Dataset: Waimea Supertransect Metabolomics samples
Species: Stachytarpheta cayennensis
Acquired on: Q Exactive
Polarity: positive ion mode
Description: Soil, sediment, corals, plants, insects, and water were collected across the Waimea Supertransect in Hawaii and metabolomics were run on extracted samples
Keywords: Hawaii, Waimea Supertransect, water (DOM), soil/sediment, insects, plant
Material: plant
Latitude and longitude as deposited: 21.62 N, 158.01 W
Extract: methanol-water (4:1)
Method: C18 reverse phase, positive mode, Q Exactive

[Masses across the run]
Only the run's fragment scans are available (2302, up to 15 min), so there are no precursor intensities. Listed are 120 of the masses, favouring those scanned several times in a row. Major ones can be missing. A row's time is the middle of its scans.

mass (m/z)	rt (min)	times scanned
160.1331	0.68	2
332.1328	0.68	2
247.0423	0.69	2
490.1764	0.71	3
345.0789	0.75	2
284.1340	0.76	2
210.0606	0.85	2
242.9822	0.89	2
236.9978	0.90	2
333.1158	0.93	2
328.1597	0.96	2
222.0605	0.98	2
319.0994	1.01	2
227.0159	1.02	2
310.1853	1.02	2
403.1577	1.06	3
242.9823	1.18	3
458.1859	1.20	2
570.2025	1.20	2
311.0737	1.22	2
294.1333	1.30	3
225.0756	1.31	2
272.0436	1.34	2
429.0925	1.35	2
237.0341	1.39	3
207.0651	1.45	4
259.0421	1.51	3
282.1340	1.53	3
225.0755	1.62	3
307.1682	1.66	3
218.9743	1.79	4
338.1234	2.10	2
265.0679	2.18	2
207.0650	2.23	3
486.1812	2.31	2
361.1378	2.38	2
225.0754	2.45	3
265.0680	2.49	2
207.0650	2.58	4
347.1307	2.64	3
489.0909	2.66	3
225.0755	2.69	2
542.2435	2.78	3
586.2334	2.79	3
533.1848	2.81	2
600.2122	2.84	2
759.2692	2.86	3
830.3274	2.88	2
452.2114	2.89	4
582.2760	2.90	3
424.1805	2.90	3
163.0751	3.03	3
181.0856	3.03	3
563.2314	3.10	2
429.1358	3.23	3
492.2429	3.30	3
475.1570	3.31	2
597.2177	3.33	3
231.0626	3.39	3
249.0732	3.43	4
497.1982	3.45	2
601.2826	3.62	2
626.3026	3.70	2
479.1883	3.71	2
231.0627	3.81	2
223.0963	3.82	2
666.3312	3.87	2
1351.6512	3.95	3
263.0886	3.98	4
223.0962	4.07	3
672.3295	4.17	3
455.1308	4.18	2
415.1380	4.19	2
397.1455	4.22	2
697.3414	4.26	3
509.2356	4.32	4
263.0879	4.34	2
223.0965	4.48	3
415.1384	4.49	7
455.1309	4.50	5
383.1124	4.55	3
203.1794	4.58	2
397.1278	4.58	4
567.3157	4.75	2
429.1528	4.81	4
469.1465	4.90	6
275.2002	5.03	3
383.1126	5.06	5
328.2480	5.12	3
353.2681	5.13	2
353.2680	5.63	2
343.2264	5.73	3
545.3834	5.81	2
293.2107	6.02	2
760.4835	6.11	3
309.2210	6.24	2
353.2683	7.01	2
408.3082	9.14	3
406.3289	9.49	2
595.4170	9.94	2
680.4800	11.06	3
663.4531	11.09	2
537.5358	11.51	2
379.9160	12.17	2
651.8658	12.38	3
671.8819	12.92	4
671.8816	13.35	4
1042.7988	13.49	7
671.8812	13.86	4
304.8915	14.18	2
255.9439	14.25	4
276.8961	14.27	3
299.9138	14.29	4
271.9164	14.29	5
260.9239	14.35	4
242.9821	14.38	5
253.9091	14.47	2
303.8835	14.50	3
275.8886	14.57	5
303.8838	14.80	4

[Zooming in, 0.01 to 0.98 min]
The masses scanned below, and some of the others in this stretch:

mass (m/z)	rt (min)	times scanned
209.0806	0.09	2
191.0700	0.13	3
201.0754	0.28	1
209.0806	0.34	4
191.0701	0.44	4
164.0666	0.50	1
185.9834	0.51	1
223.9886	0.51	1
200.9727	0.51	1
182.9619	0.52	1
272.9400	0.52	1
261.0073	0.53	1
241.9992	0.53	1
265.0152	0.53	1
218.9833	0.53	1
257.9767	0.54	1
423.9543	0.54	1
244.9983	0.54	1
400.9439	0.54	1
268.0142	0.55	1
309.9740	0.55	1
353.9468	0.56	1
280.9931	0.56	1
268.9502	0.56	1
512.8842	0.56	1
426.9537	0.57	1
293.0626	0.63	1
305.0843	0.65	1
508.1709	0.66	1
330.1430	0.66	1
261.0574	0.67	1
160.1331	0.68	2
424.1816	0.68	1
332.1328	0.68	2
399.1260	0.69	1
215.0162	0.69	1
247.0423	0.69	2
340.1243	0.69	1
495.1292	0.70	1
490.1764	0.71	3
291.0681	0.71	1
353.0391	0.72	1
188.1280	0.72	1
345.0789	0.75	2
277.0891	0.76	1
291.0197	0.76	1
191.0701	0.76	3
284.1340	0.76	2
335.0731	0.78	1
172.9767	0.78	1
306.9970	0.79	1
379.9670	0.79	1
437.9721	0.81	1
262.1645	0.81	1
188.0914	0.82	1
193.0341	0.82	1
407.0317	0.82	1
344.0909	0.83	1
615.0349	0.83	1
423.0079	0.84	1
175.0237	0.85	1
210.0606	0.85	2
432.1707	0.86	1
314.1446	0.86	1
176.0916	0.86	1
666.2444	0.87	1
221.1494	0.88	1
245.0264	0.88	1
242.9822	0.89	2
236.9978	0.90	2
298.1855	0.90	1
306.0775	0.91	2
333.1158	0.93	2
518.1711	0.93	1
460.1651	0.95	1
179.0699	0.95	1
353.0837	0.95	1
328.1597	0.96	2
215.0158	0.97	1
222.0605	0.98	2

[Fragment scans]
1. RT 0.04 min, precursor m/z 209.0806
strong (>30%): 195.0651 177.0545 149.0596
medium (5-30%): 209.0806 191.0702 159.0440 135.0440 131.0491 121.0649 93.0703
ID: Composition C11H13O4+; not identified further.
Peak formulas, by exact mass:
- m/z 93.0703 C7H9+ (loss of C4H4O4)
- m/z 121.0649 C8H9O+ (loss of C3H4O3)
- m/z 131.0491 C9H7O+ (loss of C2H6O3)
- m/z 135.0440 C8H7O2+ (loss of C3H6O2)
- m/z 149.0596 C9H9O2+ (loss of C2H4O2)
- m/z 159.0440 C10H7O2+
- m/z 177.0545 C10H9O3+ (loss of CH4O)
- m/z 191.0702 C11H11O3+ (loss of H2O)
- m/z 195.0651 C10H11O4+ (loss of CH2)
- m/z 209.0806 precursor

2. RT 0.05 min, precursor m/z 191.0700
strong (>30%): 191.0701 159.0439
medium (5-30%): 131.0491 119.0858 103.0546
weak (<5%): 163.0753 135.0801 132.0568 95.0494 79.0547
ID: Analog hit: Sinapyl alcohol | COc1cc(C=CCO)cc(OC)c1O | [M+H-H2O]+ | delta -2.0157 | -H2. Ion formula C11H11O3+. The link is tentative.
Peak formulas, by exact mass:
- m/z 79.0547 C6H7+ (loss of C5H4O3)
- m/z 95.0494 C6H7O+ (loss of C5H4O2)
- m/z 103.0546 C8H7+ (loss of C3H4O3)
- m/z 119.0858 C9H11+ (loss of C2O3)
- m/z 131.0491 C9H7O+ (loss of C2H4O2)
- m/z 135.0801 C9H11O+ (loss of C2O2)
- m/z 159.0439 C10H7O2+ (loss of CH4O)
- m/z 163.0753 C10H11O2+ (loss of CO)
- m/z 191.0701 precursor

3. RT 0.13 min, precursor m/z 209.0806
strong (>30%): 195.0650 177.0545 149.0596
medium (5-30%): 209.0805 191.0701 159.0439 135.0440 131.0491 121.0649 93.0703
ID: Composition C11H13O4+; not identified further.
Peak formulas, by exact mass:
- m/z 93.0703 C7H9+ (loss of C4H4O4)
- m/z 121.0649 C8H9O+ (loss of C3H4O3)
- m/z 131.0491 C9H7O+ (loss of C2H6O3)
- m/z 135.0440 C8H7O2+ (loss of C3H6O2)
- m/z 149.0596 C9H9O2+ (loss of C2H4O2)
- m/z 159.0439 C10H7O2+
- m/z 177.0545 C10H9O3+ (loss of CH4O)
- m/z 191.0701 C11H11O3+ (loss of H2O)
- m/z 195.0650 C10H11O4+ (loss of CH2)
- m/z 209.0805 precursor

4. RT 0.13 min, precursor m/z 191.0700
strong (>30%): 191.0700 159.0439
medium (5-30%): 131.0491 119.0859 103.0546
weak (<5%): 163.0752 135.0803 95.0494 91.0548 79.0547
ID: Level 3: related to the [M+H-H2O]+ ion of Sinapyl alcohol, COc1cc(C=CCO)cc(OC)c1O, with -H2 (-2.0157 Da). That gives C11H11O3+. Treat the relationship as a lead only.
Peak formulas, by exact mass:
- m/z 79.0547 C6H7+ (loss of C5H4O3)
- m/z 91.0548 C7H7+ (loss of C4H4O3)
- m/z 95.0494 C6H7O+ (loss of C5H4O2)
- m/z 103.0546 C8H7+ (loss of C3H4O3)
- m/z 119.0859 C9H11+ (loss of C2O3)
- m/z 131.0491 C9H7O+ (loss of C2H4O2)
- m/z 135.0803 C9H11O+ (loss of C2O2)
- m/z 159.0439 C10H7O2+ (loss of CH4O)
- m/z 163.0752 C10H11O2+ (loss of CO)
- m/z 191.0700 precursor

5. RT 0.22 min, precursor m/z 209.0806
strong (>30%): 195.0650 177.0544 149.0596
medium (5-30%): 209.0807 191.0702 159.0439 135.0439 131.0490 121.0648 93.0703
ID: Composition C11H13O4+; not identified further.
Peak formulas, by exact mass:
- m/z 93.0703 C7H9+ (loss of C4H4O4)
- m/z 121.0648 C8H9O+ (loss of C3H4O3)
- m/z 131.0490 C9H7O+ (loss of C2H6O3)
- m/z 135.0439 C8H7O2+ (loss of C3H6O2)
- m/z 149.0596 C9H9O2+ (loss of C2H4O2)
- m/z 159.0439 C10H7O2+
- m/z 177.0544 C10H9O3+ (loss of CH4O)
- m/z 191.0702 C11H11O3+ (loss of H2O)
- m/z 195.0650 C10H11O4+ (loss of CH2)
- m/z 209.0807 precursor

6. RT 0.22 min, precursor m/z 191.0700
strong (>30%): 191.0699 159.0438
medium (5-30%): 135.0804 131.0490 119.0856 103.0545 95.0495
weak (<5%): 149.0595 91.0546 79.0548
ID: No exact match. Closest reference: Sinapyl alcohol, COc1cc(C=CCO)cc(OC)c1O ([M+H-H2O]+ 193.0859), shifted by -2.0157 (-H2). Ion formula C11H11O3+. The scaffold is a hypothesis.
Peak formulas, by exact mass:
- m/z 79.0548 C6H7+ (loss of C5H4O3)
- m/z 91.0546 C7H7+ (loss of C4H4O3)
- m/z 95.0495 C6H7O+ (loss of C5H4O2)
- m/z 103.0545 C8H7+ (loss of C3H4O3)
- m/z 119.0856 C9H11+ (loss of C2O3)
- m/z 131.0490 C9H7O+ (loss of C2H4O2)
- m/z 135.0804 C9H11O+ (loss of C2O2)
- m/z 149.0595 C9H9O2+ (loss of C2H2O)
- m/z 159.0438 C10H7O2+ (loss of CH4O)
- m/z 191.0699 precursor

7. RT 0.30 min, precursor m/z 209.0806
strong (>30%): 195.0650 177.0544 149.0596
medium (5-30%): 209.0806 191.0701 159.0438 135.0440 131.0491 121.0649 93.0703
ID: Composition C11H13O4+; not identified further.
Peak formulas, by exact mass:
- m/z 93.0703 C7H9+ (loss of C4H4O4)
- m/z 121.0649 C8H9O+ (loss of C3H4O3)
- m/z 131.0491 C9H7O+ (loss of C2H6O3)
- m/z 135.0440 C8H7O2+ (loss of C3H6O2)
- m/z 149.0596 C9H9O2+ (loss of C2H4O2)
- m/z 159.0438 C10H7O2+
- m/z 177.0544 C10H9O3+ (loss of CH4O)
- m/z 191.0701 C11H11O3+ (loss of H2O)
- m/z 195.0650 C10H11O4+ (loss of CH2)
- m/z 209.0806 precursor

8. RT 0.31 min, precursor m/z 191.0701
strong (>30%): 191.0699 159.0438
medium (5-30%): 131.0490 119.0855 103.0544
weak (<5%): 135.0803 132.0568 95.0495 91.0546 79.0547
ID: Level 3: related to the [M+H-H2O]+ ion of Sinapyl alcohol, COc1cc(C=CCO)cc(OC)c1O, with -H2 (-2.0157 Da). Ion formula C11H11O3+. The formula is firmer than the structure.
Peak formulas, by exact mass:
- m/z 79.0547 C6H7+ (loss of C5H4O3)
- m/z 91.0546 C7H7+ (loss of C4H4O3)
- m/z 95.0495 C6H7O+ (loss of C5H4O2)
- m/z 103.0544 C8H7+ (loss of C3H4O3)
- m/z 119.0855 C9H11+ (loss of C2O3)
- m/z 131.0490 C9H7O+ (loss of C2H4O2)
- m/z 135.0803 C9H11O+ (loss of C2O2)
- m/z 159.0438 C10H7O2+ (loss of CH4O)
- m/z 191.0699 precursor

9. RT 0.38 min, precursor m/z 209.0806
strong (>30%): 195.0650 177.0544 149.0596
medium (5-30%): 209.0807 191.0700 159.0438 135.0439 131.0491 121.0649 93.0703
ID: Composition C11H13O4+; not identified further.
Peak formulas, by exact mass:
- m/z 93.0703 C7H9+ (loss of C4H4O4)
- m/z 121.0649 C8H9O+ (loss of C3H4O3)
- m/z 131.0491 C9H7O+ (loss of C2H6O3)
- m/z 135.0439 C8H7O2+ (loss of C3H6O2)
- m/z 149.0596 C9H9O2+ (loss of C2H4O2)
- m/z 159.0438 C10H7O2+
- m/z 177.0544 C10H9O3+ (loss of CH4O)
- m/z 191.0700 C11H11O3+ (loss of H2O)
- m/z 195.0650 C10H11O4+ (loss of CH2)
- m/z 209.0807 precursor

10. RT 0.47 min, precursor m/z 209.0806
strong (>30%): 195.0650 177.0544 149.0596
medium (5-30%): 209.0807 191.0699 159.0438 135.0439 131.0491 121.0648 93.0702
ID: Composition C11H13O4+; not identified further.
Peak formulas, by exact mass:
- m/z 93.0702 C7H9+ (loss of C4H4O4)
- m/z 121.0648 C8H9O+ (loss of C3H4O3)
- m/z 131.0491 C9H7O+ (loss of C2H6O3)
- m/z 135.0439 C8H7O2+ (loss of C3H6O2)
- m/z 149.0596 C9H9O2+ (loss of C2H4O2)
- m/z 159.0438 C10H7O2+
- m/z 177.0544 C10H9O3+ (loss of CH4O)
- m/z 191.0699 C11H11O3+ (loss of H2O)
- m/z 195.0650 C10H11O4+ (loss of CH2)
- m/z 209.0807 precursor

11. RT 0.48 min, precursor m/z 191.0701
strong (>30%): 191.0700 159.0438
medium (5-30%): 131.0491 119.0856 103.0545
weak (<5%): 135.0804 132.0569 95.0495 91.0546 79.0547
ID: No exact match. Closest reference: Sinapyl alcohol, COc1cc(C=CCO)cc(OC)c1O ([M+H-H2O]+ 193.0859), shifted by -2.0157 (-H2). Ion formula C11H11O3+. The link is tentative.
Peak formulas, by exact mass:
- m/z 79.0547 C6H7+ (loss of C5H4O3)
- m/z 91.0546 C7H7+ (loss of C4H4O3)
- m/z 95.0495 C6H7O+ (loss of C5H4O2)
- m/z 103.0545 C8H7+ (loss of C3H4O3)
- m/z 119.0856 C9H11+ (loss of C2O3)
- m/z 131.0491 C9H7O+ (loss of C2H4O2)
- m/z 135.0804 C9H11O+ (loss of C2O2)
- m/z 159.0438 C10H7O2+ (loss of CH4O)
- m/z 191.0700 precursor

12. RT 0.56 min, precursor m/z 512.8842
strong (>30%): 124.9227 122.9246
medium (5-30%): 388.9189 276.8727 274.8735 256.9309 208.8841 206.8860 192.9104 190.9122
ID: Reads as inorganic or metal-containing ion.

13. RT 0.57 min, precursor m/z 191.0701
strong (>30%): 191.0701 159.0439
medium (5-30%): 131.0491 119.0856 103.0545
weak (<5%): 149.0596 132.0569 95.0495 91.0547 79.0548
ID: Composition C11H11O3+; not identified further.
Peak formulas, by exact mass:
- m/z 103.0545 C8H7+ (loss of C3H4O3)
- m/z 119.0856 C9H11+ (loss of C2O3)
- m/z 131.0491 C9H7O+ (loss of C2H4O2)
- m/z 159.0439 C10H7O2+ (loss of CH4O)
- m/z 191.0701 precursor

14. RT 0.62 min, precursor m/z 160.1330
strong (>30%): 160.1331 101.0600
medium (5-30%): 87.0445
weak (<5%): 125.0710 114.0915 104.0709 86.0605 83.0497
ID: Composition C8H18NO2+; not identified further.
Peak formulas, by exact mass:
- m/z 83.0497 C5H7O+
- m/z 86.0605 C4H8NO+ (loss of C4H10O)
- m/z 87.0445 C4H7O2+ (loss of C4H11N)
- m/z 101.0600 C5H9O2+ (loss of C3H9N)
- m/z 104.0709 C4H10NO2+ (loss of C4H8)
- m/z 114.0915 C6H12NO+ (loss of C2H6O)
- m/z 160.1331 precursor

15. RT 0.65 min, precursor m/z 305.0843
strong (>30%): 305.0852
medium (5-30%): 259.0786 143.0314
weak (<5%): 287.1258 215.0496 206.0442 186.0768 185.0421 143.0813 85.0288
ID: Likely formula C10H18O9 ([M+Na]+, ion C10H18NaO9+).
Peak formulas, by exact mass:
- m/z 85.0288 C4H5O2+
- m/z 143.0314 C4H8NaO4+ (loss of C6H10O5)
- m/z 185.0421 C6H10NaO5+ (loss of C4H8O4)
- m/z 259.0786 C9H16NaO7+ (loss of CH2O2)
- m/z 305.0852 precursor
Candidates for C10H18O9 [M+Na]+, with the chance of each:
- 0.13 O=C(O)C(O)CCOC1OC(CO)C(O)C(O)C1O (in silico)
- 0.04 CC(O)(COC1OC(CO)C(O)C(O)C1O)C(=O)O
- 0.83 not listed

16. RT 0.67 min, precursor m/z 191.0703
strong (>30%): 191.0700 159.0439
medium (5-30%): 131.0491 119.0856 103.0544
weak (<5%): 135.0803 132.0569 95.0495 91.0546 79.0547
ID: Composition C11H11O3+; not identified further.
Peak formulas, by exact mass:
- m/z 95.0495 C6H7O+ (loss of C5H4O2)
- m/z 103.0544 C8H7+ (loss of C3H4O3)
- m/z 119.0856 C9H11+ (loss of C2O3)
- m/z 131.0491 C9H7O+ (loss of C2H4O2)
- m/z 159.0439 C10H7O2+ (loss of CH4O)
- m/z 191.0700 precursor

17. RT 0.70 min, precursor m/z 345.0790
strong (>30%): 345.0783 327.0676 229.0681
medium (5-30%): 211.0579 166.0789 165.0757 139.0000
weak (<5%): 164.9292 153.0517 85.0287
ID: Likely formula C12H18O10 ([M+Na]+, ion C12H18NaO10+).
Peak formulas, by exact mass:
- m/z 85.0287 C4H5O2+
- m/z 139.0000 C4H4NaO4+
- m/z 153.0517 C6H10NaO3+ (loss of C6H8O7)
- m/z 165.0757 C6H13O5+ (loss of C6H5NaO5)
- m/z 211.0579 C8H12NaO5+ (loss of C4H6O5)
- m/z 229.0681 C8H14NaO6+ (loss of C4H4O4)
- m/z 327.0676 C12H16NaO9+ (loss of H2O)
- m/z 345.0783 precursor
Candidates for C12H18O10 [M+Na]+, with the chance of each:
- 0.37 Lepidimoic acid, CC1OC(O)C(OC2OC(C(=O)O)=CC(O)C2O)C(O)C1O
- 0.14 CC(O)C(O)C(O)C(C=O)OC1OC(C(=O)O)=CC(O)C1O
- 0.04 CC(O)C1OC(O)C(OC2OC(C(=O)O)=CC(O)C2O)C1O
- 0.45 not listed

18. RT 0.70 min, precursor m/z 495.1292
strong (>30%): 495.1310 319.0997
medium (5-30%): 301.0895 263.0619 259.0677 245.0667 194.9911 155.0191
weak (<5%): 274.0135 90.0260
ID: Likely formula C17H28O15 ([M+Na]+, ion C17H28NaO15+).
Peak formulas, by exact mass:
- m/z 263.0619 C6H15O11+
- m/z 301.0895 C11H18NaO8+ (loss of C6H10O7)
- m/z 319.0997 C11H20NaO9+ (loss of C6H8O6)
- m/z 495.1310 precursor

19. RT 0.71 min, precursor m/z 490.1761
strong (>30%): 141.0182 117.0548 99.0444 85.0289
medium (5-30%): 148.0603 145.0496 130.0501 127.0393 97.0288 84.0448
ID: Composition C17H32NO15+; not identified further.
Peak formulas, by exact mass:
- m/z 85.0289 C4H5O2+
- m/z 97.0288 C5H5O2+
- m/z 99.0444 C5H7O2+
- m/z 117.0548 C5H9O3+
- m/z 127.0393 C6H7O3+
- m/z 141.0182 C6H5O4+
- m/z 145.0496 C6H9O4+

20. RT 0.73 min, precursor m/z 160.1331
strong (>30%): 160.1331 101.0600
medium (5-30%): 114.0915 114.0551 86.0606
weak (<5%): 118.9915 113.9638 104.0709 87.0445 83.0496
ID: Composition C8H18NO2+; not identified further.
Peak formulas, by exact mass:
- m/z 83.0496 C5H7O+
- m/z 86.0606 C4H8NO+ (loss of C4H10O)
- m/z 87.0445 C4H7O2+ (loss of C4H11N)
- m/z 101.0600 C5H9O2+ (loss of C3H9N)
- m/z 104.0709 C4H10NO2+ (loss of C4H8)
- m/z 114.0915 C6H12NO+ (loss of C2H6O)
- m/z 160.1331 precursor

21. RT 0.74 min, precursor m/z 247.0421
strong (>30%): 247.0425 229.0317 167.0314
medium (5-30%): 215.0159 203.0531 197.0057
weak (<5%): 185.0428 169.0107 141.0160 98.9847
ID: Likely formula C7H12O8 ([M+Na]+, ion C7H12NaO8+).
Peak formulas, by exact mass:
- m/z 141.0160 C4H6NaO4+ (loss of C3H6O4)
- m/z 167.0314 C6H8NaO4+ (loss of CH4O4)
- m/z 185.0428 C6H10NaO5+ (loss of CH2O3)
- m/z 203.0531 C6H12NaO6+ (loss of CO2)
- m/z 215.0159 C6H8NaO7+ (loss of CH4O)
- m/z 229.0317 C7H10NaO7+ (loss of H2O)
- m/z 247.0425 precursor

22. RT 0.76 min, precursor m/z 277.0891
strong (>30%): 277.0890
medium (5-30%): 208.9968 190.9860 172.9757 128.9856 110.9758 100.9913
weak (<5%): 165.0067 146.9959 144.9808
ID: Reads as calcium adduct ion (CaC9H21N2O3S+).

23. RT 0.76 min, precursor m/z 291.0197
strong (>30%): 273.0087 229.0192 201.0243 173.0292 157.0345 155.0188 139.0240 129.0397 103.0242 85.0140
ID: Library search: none. No formula scored well. Losses from the precursor: H2O to 273.0087.

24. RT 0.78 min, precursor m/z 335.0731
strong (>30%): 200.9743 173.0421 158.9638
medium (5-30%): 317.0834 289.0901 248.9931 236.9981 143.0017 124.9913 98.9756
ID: Reads as calcium adduct ion (CaC14H19N2O3S+).

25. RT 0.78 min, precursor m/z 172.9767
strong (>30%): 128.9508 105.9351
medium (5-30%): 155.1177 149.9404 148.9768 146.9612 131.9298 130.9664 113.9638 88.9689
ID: Reads as inorganic or metal-containing ion.

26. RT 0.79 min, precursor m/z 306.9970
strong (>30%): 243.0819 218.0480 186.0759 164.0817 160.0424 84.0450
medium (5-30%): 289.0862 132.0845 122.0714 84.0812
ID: Reads as calcium adduct ion (CaC8H11O10+). This scan alone may not settle the call.

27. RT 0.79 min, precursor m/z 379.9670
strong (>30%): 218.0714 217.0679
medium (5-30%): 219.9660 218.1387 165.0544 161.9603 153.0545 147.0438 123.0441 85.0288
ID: Reads as iron adduct ion (FeC7H15NO11Cl+).

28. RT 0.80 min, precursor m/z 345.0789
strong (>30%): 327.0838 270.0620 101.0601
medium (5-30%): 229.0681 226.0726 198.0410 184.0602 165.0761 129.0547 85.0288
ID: Ion formula probably C12H18NaO10+.

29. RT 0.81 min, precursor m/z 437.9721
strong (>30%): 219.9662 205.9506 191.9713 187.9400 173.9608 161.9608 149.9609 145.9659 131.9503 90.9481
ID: Reads as inorganic or metal-containing ion.

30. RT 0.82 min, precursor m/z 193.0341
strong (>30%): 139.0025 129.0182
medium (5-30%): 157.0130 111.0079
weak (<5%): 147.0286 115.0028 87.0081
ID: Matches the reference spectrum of Citric acid. Formula C6H8O7, ion [M+H]+, structure O=C(O)CC(O)(CC(=O)O)C(=O)O. Belongs to Organic acids and derivatives > Carboxylic acids and derivatives.
Peak formulas, by exact mass:
- m/z 87.0081 C3H3O3+ (loss of C3H6O4)
- m/z 111.0079 C5H3O3+
- m/z 115.0028 C4H3O4+ (loss of C2H6O3)
- m/z 129.0182 C5H5O4+ (loss of CH2O2 + H2O)
- m/z 147.0286 C5H7O5+ (loss of CH2O2)
- m/z 157.0130 C6H5O5+ (loss of 2 H2O)

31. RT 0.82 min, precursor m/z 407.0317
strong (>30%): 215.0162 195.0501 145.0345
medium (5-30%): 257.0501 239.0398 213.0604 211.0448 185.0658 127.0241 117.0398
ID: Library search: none. No formula scored well.

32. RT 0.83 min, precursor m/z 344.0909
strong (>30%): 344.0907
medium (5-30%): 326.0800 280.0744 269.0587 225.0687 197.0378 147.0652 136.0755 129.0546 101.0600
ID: Likely formula C13H17N3O6S ([M+H]+, ion C13H18N3O6S+).
Peak formulas, by exact mass:
- m/z 101.0600 C5H9O2+
- m/z 129.0546 C6H9O3+
- m/z 136.0755 C8H10NO+
- m/z 147.0652 C6H11O4+ (loss of C7H7N3O2S)
- m/z 197.0378 C8H9N2O2S+ (loss of C5H9NO4)
- m/z 225.0687 C10H13N2O2S+ (loss of C3H5NO4)
- m/z 269.0587 C11H13N2O4S+ (loss of C2H5NO2)
- m/z 280.0744 C12H14N3O3S+ (loss of CH2O2 + H2O)
- m/z 326.0800 C13H16N3O5S+ (loss of H2O)
- m/z 344.0907 precursor

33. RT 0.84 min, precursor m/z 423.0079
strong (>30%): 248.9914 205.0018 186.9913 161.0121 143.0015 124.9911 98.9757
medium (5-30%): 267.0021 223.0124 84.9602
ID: Reads as calcium adduct ion (CaC13H14NO11Na+).

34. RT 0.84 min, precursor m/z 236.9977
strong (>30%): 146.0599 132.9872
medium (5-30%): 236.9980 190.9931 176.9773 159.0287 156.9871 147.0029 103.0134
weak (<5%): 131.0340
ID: Appears at about the same time as scan 30, and together they fit one molecule, C6H8O7, as [M+H]+ there and [M+2Na-H]+ here. Going by this scan only: Reads as inorganic or metal-containing ion. This scan alone may not settle the call.

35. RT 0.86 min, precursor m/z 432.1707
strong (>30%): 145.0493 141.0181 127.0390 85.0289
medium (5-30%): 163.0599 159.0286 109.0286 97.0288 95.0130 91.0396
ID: Likely formula C15H26O13 ([M+NH4]+, ion C15H30NO13+).
Peak formulas, by exact mass:
- m/z 85.0289 C4H5O2+
- m/z 91.0396 C3H7O3+
- m/z 95.0130 C5H3O2+
- m/z 97.0288 C5H5O2+
- m/z 109.0286 C6H5O2+
- m/z 127.0390 C6H7O3+
- m/z 141.0181 C6H5O4+
- m/z 145.0493 C6H9O4+
- m/z 159.0286 C6H7O5+
- m/z 163.0599 C6H11O5+

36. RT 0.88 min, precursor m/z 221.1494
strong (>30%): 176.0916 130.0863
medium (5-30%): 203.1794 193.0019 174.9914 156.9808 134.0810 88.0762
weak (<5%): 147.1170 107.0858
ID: Likely formula C9H17NO4 ([M+NH4]+, ion C9H21N2O4+). Likely class: Carboxylic acids and derivatives.
Peak formulas, by exact mass:
- m/z 88.0762 C4H10NO+ (loss of C5H11NO3)
- m/z 130.0863 C6H12NO2+ (loss of C3H9NO2)
- m/z 134.0810 C5H12NO3+ (loss of C4H9NO)
- m/z 176.0916 C7H14NO4+ (loss of C2H7N)

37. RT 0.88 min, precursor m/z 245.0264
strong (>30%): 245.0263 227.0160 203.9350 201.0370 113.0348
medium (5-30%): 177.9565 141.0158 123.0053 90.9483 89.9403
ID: Ion formula probably C7H10NaO8+. This ion alone may not settle the call.
Peak formulas, by exact mass:
- m/z 123.0053 C4H4NaO3+ (loss of C3H6O5)
- m/z 141.0158 C4H6NaO4+ (loss of C3H4O4)
- m/z 201.0370 C6H10NaO6+ (loss of CO2)
- m/z 227.0160 C7H8NaO7+ (loss of H2O)
- m/z 245.0263 precursor

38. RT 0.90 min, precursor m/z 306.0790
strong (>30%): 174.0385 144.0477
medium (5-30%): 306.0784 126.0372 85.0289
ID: Ion formula probably C9H17NNaO9+. This ion alone may not settle the call.

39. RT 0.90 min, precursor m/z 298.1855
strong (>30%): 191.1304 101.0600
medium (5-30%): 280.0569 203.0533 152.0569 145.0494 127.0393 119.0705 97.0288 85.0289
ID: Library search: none. Ranked ion formulas (unconfirmed): C12H28NO7+, score 0.40. Low-mass fragments fit 119.0705 C5H11O3+, 101.0600 C5H9O2+, 97.0288 C5H5O2+, 85.0289 C4H5O2+.

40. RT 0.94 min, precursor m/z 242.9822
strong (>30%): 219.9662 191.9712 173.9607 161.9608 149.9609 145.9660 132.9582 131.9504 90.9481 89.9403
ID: Reads as inorganic or metal-containing ion.

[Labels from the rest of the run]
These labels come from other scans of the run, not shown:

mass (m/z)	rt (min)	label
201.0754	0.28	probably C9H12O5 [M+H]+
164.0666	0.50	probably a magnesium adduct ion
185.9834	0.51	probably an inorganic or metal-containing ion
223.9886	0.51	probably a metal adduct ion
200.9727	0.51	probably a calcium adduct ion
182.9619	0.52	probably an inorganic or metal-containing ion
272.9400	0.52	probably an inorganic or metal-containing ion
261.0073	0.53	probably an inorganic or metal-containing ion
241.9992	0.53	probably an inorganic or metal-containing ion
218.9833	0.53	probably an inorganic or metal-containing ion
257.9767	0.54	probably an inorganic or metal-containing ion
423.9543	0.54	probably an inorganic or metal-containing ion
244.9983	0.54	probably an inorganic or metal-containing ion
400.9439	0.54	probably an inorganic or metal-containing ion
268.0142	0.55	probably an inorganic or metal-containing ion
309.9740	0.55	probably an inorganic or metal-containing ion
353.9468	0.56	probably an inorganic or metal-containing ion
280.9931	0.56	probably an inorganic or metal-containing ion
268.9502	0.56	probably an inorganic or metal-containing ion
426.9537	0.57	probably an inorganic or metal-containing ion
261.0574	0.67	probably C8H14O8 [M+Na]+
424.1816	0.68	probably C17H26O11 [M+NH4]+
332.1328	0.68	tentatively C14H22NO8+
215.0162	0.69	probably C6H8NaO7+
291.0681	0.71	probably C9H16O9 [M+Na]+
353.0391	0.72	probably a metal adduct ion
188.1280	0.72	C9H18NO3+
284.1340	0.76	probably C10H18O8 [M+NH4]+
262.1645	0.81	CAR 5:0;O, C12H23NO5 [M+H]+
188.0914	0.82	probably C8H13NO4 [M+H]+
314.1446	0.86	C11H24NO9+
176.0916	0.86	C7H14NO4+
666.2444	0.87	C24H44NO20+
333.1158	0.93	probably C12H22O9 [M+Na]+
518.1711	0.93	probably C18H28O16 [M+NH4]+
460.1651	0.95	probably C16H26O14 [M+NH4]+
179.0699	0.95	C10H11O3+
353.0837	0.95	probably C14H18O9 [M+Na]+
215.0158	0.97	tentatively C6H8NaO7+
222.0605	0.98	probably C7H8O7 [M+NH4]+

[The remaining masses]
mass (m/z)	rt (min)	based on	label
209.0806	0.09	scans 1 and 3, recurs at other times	C11H13O4+ (perhaps background, or a peak's tail)
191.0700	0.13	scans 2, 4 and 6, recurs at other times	C11H11O3+ (perhaps background, or a peak's tail)
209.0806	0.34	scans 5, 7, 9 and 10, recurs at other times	C11H13O4+ (perhaps background, or a peak's tail)
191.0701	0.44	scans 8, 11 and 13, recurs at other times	C11H11O3+ (perhaps background, or a peak's tail)
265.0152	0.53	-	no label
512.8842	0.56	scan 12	probably an inorganic or metal-containing ion
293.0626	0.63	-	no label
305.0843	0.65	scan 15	probably C10H18O9 [M+Na]+
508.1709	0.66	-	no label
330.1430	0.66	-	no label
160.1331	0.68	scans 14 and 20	C8H18NO2+
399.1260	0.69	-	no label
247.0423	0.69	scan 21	probably C7H12O8 [M+Na]+
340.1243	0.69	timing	probably [M+NH4]+ of the molecule that gives 345.0789 (C12H18O10)
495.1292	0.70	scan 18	probably C17H28O15 [M+Na]+
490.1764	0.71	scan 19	C17H32NO15+
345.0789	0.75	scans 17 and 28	probably C12H18O10 [M+Na]+
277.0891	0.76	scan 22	probably a calcium adduct ion
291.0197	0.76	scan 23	no label
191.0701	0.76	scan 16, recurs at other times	C11H11O3+ (perhaps background, or a peak's tail)
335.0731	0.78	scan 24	probably a calcium adduct ion
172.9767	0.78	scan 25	probably an inorganic or metal-containing ion
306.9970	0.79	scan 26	probably a calcium adduct ion
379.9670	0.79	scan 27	probably an iron adduct ion
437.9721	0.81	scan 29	probably an inorganic or metal-containing ion
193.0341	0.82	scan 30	putatively Citric acid, C6H8O7 [M+H]+
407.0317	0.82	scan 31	no label
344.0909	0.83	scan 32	probably C13H17N3O6S [M+H]+
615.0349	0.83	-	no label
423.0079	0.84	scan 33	probably a calcium adduct ion
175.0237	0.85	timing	probably [M+H-H2O]+ of the molecule that gives 193.0341 (putatively Citric acid)
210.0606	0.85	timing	probably [M+NH4]+ of the molecule that gives 193.0341 (putatively Citric acid)
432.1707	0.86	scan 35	probably C15H26O13 [M+NH4]+
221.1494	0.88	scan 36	probably C9H17NO4 [M+NH4]+
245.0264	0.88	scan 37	tentatively C7H10NaO8+
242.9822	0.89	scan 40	probably an inorganic or metal-containing ion
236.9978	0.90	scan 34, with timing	probably [M+2Na-H]+ of the molecule that gives 193.0341 (putatively Citric acid)
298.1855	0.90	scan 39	no label
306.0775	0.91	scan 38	tentatively C9H17NNaO9+
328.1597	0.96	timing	probably [M+NH4]+ of the molecule that gives 333.1158 (C12H22O9)

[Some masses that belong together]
- At 0.75 min, 2 masses probably come from one molecule, C12H18O10: 345.0789 [M+Na]+ and 340.1243 [M+NH4]+.
- At 0.82 min, 4 masses probably come from one molecule, putatively Citric acid (C6H8O7): 193.0341 [M+H]+, 210.0606 [M+NH4]+, 175.0237 [M+H-H2O]+ and 236.9978 [M+2Na-H]+.
- At 0.93 min, 2 masses probably come from one molecule, C12H22O9: 333.1158 [M+Na]+ and 328.1597 [M+NH4]+.